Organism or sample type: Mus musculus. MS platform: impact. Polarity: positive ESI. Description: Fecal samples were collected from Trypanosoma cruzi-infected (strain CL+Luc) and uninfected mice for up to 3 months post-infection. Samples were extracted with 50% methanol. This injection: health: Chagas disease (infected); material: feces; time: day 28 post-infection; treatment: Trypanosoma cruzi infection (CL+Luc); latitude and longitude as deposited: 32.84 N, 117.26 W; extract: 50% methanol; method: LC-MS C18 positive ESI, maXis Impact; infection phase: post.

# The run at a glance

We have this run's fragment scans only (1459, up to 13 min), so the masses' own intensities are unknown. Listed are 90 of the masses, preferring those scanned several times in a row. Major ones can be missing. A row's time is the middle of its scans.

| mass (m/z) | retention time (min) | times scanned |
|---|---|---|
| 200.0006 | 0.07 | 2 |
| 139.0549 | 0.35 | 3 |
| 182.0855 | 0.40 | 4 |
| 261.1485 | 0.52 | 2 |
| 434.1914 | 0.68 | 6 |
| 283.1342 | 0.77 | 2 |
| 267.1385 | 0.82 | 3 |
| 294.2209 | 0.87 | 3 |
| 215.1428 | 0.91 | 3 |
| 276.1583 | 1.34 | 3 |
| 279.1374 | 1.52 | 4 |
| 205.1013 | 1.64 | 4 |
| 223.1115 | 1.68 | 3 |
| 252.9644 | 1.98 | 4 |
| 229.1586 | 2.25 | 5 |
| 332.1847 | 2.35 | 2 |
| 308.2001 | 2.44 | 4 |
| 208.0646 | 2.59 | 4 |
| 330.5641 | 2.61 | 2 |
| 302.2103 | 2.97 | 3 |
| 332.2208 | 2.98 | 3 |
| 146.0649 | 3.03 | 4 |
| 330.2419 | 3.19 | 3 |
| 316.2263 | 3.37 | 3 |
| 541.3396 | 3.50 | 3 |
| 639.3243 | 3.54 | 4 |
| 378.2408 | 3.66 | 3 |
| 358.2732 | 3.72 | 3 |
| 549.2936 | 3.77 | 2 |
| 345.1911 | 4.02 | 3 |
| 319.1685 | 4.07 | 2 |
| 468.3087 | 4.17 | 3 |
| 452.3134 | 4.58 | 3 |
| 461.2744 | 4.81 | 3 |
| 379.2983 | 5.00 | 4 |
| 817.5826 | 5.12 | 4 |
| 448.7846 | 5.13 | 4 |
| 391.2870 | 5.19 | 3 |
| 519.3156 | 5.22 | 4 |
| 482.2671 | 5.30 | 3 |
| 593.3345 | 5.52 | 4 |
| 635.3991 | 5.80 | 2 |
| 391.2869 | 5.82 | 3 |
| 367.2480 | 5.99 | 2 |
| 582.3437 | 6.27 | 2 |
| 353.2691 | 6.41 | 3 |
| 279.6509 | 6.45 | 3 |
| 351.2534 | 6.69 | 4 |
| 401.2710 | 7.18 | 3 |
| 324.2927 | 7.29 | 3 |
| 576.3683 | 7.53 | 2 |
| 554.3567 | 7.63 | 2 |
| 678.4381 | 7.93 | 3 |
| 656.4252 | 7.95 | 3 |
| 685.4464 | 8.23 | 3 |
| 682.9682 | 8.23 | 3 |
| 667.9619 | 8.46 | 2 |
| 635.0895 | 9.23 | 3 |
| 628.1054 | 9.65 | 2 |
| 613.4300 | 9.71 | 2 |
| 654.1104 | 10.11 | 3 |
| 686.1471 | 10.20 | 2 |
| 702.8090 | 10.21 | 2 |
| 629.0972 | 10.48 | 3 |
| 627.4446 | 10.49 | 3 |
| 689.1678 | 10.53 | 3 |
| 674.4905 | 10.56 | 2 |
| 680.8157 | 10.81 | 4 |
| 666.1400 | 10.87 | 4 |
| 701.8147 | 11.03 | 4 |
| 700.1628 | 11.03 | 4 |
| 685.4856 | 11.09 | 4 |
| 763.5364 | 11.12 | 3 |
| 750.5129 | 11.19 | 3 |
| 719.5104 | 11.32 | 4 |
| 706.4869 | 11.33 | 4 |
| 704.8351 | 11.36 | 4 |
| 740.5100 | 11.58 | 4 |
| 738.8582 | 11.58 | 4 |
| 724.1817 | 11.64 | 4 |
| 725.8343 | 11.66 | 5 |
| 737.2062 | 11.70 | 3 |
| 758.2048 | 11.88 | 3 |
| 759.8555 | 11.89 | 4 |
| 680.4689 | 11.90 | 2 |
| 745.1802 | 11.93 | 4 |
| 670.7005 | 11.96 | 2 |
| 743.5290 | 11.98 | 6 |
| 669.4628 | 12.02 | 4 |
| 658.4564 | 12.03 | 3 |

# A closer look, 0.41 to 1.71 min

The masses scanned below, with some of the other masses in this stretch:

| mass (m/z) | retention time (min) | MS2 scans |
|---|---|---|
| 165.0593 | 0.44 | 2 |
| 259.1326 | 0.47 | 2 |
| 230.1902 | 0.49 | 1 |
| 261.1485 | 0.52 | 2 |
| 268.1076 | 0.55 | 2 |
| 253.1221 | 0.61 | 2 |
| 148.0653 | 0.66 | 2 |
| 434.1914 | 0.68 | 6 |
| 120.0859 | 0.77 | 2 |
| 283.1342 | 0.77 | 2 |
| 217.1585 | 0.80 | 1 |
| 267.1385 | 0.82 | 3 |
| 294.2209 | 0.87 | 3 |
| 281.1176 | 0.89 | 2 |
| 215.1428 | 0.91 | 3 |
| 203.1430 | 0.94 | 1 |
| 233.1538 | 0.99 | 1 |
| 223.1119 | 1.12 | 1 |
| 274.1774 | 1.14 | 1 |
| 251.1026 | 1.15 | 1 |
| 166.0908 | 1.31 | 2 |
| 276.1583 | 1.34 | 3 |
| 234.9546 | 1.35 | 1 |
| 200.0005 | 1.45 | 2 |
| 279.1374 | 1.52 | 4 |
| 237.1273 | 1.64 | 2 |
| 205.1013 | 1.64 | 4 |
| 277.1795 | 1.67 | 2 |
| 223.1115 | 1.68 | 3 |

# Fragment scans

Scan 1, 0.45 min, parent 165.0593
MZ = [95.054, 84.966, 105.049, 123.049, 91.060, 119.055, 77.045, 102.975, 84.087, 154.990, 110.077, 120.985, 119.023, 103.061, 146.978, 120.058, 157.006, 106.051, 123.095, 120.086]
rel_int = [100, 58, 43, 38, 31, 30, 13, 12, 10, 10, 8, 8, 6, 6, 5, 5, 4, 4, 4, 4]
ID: Reads as inorganic or metal-containing ion. This scan alone may not settle the call. (p = 0.69)

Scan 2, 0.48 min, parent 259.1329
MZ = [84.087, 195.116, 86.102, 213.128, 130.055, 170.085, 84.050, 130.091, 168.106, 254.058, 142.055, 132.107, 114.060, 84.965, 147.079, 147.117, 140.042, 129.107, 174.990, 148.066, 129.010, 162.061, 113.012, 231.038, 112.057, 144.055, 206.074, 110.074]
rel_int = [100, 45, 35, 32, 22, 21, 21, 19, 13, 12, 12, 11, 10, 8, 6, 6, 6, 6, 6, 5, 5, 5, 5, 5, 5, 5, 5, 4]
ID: Mass differences fit CH2O2 to 213.128, CH2O2 + H2O to 195.116, C5H7NO3 to 130.091.

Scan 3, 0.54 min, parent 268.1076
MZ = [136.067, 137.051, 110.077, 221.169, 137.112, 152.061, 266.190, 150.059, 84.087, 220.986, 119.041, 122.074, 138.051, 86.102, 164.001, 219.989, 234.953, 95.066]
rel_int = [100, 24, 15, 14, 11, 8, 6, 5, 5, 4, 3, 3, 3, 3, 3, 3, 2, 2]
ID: Tentative composition C10H14N5O4+. This scan alone may not settle the call. Some main peaks are unassigned, so the spectrum may be mixed.

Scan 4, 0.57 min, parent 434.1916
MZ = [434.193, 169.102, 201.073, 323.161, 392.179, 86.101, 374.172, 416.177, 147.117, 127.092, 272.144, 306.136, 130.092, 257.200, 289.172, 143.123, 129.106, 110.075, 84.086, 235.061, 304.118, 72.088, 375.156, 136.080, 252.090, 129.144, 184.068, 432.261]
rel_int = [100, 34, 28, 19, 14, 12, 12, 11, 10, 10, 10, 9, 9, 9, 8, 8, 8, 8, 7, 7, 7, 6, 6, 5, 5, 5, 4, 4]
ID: C17H32N5O4S2+; most likely C17H31N5O4S2 as [M+H]+. No structure assigned. This scan alone may not settle the call. (p = 0.76).
Peak assignments:
- 434.193 C17H32N5O4S2+ (precursor)
- 392.179 C15H30N5O3S2+
- 375.156 C15H27N4O3S2+
- 374.172 C15H28N5O2S2+
- 323.161 C12H27N4O2S2+
- 304.118 C12H22N3O2S2+
- 289.172 C12H25N4O2S+
- 257.200 C12H25N4O2+
- 252.090 C13H18NS2+
- 169.102 C13H13+
- 147.117 C11H15+
- 136.080 C5H14NOS+

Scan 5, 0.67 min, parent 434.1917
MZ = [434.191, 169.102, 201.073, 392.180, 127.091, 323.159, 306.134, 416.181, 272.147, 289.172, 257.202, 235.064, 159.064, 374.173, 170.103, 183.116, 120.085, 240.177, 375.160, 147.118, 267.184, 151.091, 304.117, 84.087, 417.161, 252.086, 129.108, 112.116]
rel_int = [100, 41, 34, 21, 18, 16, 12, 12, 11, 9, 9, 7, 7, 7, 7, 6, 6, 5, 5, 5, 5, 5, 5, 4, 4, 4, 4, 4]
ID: C17H32N5O4S2+; most likely C17H31N5O4S2 as [M+H]+. No structure assigned. This scan alone may not settle the call. (p = 0.77).
Peak assignments:
- 434.191 C17H32N5O4S2+ (precursor)
- 417.161 C17H29N4O4S2+
- 416.181 C17H30N5O3S2+
- 392.180 C15H30N5O3S2+
- 374.173 C15H28N5O2S2+
- 323.159 C12H27N4O2S2+
- 306.134 C12H24N3O2S2+
- 304.117 C12H22N3O2S2+
- 289.172 C12H25N4O2S+
- 267.184 C13H23N4O2+
- 201.073 C13H13S+
- 169.102 C13H13+
- 151.091 C5H15N2OS+
- 147.118 C11H15+
- 120.085 C5H14NS+

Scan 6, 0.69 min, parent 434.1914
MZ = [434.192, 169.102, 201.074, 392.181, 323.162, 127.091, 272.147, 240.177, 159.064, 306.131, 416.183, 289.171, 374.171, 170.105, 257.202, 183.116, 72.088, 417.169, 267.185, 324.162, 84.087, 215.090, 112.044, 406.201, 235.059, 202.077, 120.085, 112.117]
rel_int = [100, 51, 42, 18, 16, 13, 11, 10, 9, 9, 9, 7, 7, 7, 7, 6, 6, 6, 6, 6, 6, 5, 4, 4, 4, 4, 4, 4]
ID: C17H32N5O4S2+; most likely C17H31N5O4S2 as [M+H]+. No structure assigned. This scan alone may not settle the call. (p = 0.78).
Peak assignments:
- 434.192 C17H32N5O4S2+ (precursor)
- 417.169 C17H29N4O4S2+
- 416.183 C17H30N5O3S2+
- 392.181 C15H30N5O3S2+
- 374.171 C15H28N5O2S2+
- 323.162 C12H27N4O2S2+
- 289.171 C12H25N4O2S+
- 215.090 C14H15S+
- 201.074 C13H13S+
- 169.102 C13H13+
- 120.085 C5H14NS+

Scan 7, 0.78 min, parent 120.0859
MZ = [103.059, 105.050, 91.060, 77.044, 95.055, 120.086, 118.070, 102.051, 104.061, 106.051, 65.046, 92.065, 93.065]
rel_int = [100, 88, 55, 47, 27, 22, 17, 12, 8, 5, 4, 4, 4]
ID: Tentative composition C5H14NS+. The call may need more than this one scan. Some main peaks are unassigned, so the spectrum may be mixed.

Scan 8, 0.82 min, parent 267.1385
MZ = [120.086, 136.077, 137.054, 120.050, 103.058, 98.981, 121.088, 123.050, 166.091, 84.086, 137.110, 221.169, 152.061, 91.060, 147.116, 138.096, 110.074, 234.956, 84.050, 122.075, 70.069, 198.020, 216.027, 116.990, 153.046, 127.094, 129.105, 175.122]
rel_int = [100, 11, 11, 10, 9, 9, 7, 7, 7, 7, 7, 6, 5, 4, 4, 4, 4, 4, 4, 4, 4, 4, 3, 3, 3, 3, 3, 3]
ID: Ranked ion formulas (unconfirmed): C10H23N2O4S+, score 0.16. By mass alone: 137.110 C8H13N2+.

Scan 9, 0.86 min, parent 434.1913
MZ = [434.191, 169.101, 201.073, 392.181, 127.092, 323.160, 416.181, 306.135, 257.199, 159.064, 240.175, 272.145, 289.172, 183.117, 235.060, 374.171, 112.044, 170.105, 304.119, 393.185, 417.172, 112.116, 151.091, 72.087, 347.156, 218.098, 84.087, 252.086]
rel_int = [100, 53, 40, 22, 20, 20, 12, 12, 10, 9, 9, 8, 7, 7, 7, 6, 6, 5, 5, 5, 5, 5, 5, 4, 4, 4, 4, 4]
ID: C17H32N5O4S2+; most likely C17H31N5O4S2 as [M+H]+. No structure assigned. This scan alone may not settle the call. (p = 0.80).
Peak assignments:
- 434.191 C17H32N5O4S2+ (precursor)
- 416.181 C17H30N5O3S2+
- 392.181 C15H30N5O3S2+
- 374.171 C15H28N5O2S2+
- 323.160 C12H27N4O2S2+
- 306.135 C12H24N3O2S2+
- 304.119 C12H22N3O2S2+
- 289.172 C12H25N4O2S+
- 272.145 C12H22N3O2S+
- 257.199 C12H25N4O2+
- 201.073 C13H13S+
- 183.117 C14H15+
- 169.101 C13H13+
- 151.091 C5H15N2OS+

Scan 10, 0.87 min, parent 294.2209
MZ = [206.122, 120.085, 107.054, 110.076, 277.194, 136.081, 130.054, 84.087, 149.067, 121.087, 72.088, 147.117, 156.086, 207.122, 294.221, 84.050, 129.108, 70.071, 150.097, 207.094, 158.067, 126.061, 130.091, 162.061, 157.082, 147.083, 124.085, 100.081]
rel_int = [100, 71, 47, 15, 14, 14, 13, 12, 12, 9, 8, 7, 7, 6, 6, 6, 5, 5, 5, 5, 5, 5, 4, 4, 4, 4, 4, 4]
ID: Tentative composition C16H28N3O2+. Some main peaks are unassigned, so the spectrum may be mixed.

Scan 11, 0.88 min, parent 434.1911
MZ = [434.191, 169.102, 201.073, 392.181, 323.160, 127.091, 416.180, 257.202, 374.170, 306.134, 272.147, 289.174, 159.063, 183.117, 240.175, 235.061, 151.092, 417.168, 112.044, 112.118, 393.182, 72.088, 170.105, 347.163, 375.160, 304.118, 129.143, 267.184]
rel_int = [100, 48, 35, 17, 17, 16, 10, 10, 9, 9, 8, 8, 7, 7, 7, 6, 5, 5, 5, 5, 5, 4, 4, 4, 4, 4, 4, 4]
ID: C17H32N5O4S2+; most likely C17H31N5O4S2 as [M+H]+. No structure assigned. This scan alone may not settle the call. (p = 0.81).
Peak assignments:
- 434.191 C17H32N5O4S2+ (precursor)
- 417.168 C17H29N4O4S2+
- 416.180 C17H30N5O3S2+
- 392.181 C15H30N5O3S2+
- 374.170 C15H28N5O2S2+
- 323.160 C12H27N4O2S2+
- 306.134 C12H24N3O2S2+
- 304.118 C12H22N3O2S2+
- 183.117 C14H15+
- 169.102 C13H13+
- 151.092 C5H15N2OS+

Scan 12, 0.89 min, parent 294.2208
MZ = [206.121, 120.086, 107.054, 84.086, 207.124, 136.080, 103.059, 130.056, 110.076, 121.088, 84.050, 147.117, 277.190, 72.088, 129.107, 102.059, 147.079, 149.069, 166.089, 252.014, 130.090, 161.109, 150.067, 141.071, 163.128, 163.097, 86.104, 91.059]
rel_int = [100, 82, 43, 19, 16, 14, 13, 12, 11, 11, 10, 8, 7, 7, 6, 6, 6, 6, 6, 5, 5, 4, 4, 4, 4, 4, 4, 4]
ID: Tentative composition C16H28N3O2+. Some main peaks are unassigned, so the spectrum may be mixed.

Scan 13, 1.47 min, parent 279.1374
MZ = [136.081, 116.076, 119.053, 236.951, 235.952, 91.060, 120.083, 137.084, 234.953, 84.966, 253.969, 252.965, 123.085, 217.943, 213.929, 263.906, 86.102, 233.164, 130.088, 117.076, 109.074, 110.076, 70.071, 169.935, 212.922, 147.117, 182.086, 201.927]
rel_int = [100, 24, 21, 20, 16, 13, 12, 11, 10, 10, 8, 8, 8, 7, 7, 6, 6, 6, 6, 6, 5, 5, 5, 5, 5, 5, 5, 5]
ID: Tentative composition C14H19N2O4+. This scan alone may not settle the call. Some main peaks are unassigned, so the spectrum may be mixed.

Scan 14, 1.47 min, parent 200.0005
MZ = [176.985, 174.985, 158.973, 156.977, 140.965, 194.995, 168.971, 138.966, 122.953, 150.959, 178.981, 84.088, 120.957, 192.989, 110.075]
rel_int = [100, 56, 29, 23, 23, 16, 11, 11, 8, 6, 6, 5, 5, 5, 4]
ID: Reads as inorganic or metal-containing ion. (p = 0.80)

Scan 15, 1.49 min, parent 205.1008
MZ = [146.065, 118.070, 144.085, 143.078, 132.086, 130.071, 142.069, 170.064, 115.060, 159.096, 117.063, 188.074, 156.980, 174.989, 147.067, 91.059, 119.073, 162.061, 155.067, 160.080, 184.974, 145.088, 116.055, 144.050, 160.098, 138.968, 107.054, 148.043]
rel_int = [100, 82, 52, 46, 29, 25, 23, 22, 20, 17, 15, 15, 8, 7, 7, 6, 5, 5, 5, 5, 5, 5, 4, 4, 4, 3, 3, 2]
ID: C11H13N2O2+; most likely C11H12N2O2 as [M+H]+. No structure assigned. Some main peaks are unassigned, so the spectrum may be mixed.

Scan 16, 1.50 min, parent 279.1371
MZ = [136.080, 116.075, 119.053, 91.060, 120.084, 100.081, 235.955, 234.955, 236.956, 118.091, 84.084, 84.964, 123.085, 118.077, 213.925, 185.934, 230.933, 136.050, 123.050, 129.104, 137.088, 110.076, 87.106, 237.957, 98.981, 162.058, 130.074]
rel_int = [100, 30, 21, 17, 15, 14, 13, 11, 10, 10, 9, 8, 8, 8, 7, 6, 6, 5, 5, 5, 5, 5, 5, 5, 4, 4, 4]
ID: Tentative composition C14H19N2O4+. This scan alone may not settle the call. Some main peaks are unassigned, so the spectrum may be mixed.

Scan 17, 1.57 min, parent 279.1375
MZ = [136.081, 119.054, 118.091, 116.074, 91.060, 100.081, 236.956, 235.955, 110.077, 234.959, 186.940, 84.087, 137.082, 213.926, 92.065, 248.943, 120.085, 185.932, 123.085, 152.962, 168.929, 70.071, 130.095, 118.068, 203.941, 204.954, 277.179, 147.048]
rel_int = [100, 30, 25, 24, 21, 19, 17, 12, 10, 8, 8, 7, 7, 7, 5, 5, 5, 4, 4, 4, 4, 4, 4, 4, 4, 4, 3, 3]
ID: Tentative composition C14H19N2O4+. This scan alone may not settle the call. Some main peaks are unassigned, so the spectrum may be mixed.

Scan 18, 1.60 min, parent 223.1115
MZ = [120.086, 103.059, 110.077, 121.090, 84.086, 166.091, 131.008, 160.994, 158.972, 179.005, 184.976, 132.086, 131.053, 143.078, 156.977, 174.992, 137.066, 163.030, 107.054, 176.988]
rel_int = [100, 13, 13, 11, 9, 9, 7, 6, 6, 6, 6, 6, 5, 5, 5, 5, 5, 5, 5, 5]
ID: Ranked ion formulas (unconfirmed): C8H19N2O3S+, score 0.10.

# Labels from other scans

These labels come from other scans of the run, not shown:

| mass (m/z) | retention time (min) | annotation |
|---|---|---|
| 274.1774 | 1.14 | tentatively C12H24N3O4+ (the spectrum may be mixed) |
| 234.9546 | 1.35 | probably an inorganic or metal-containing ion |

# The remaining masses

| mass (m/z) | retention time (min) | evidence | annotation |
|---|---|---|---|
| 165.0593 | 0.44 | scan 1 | probably an inorganic or metal-containing ion |
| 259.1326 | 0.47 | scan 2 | unassigned |
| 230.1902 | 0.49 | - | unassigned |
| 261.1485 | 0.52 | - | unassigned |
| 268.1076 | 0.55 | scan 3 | tentatively C10H14N5O4+ (the spectrum may be mixed) |
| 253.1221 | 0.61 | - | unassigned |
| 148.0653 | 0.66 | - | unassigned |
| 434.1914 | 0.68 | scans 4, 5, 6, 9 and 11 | probably C17H31N5O4S2 [M+H]+ |
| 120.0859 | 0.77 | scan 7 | tentatively C5H14NS+ (the spectrum may be mixed) |
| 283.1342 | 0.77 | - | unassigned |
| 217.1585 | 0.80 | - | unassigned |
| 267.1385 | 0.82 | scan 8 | unassigned |
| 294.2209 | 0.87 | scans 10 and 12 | tentatively C16H28N3O2+ (the spectrum may be mixed) |
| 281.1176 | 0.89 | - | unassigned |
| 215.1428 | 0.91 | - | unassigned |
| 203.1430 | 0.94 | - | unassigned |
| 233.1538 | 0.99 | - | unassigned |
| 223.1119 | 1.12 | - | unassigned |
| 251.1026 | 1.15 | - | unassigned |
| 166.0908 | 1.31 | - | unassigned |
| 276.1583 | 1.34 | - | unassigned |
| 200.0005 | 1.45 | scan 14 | probably an inorganic or metal-containing ion |
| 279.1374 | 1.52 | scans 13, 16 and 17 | tentatively C14H19N2O4+ (the spectrum may be mixed) |
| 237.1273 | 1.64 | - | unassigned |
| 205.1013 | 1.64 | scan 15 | probably C11H12N2O2 [M+H]+ (the spectrum may be mixed) |
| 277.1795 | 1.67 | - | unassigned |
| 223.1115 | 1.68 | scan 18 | unassigned |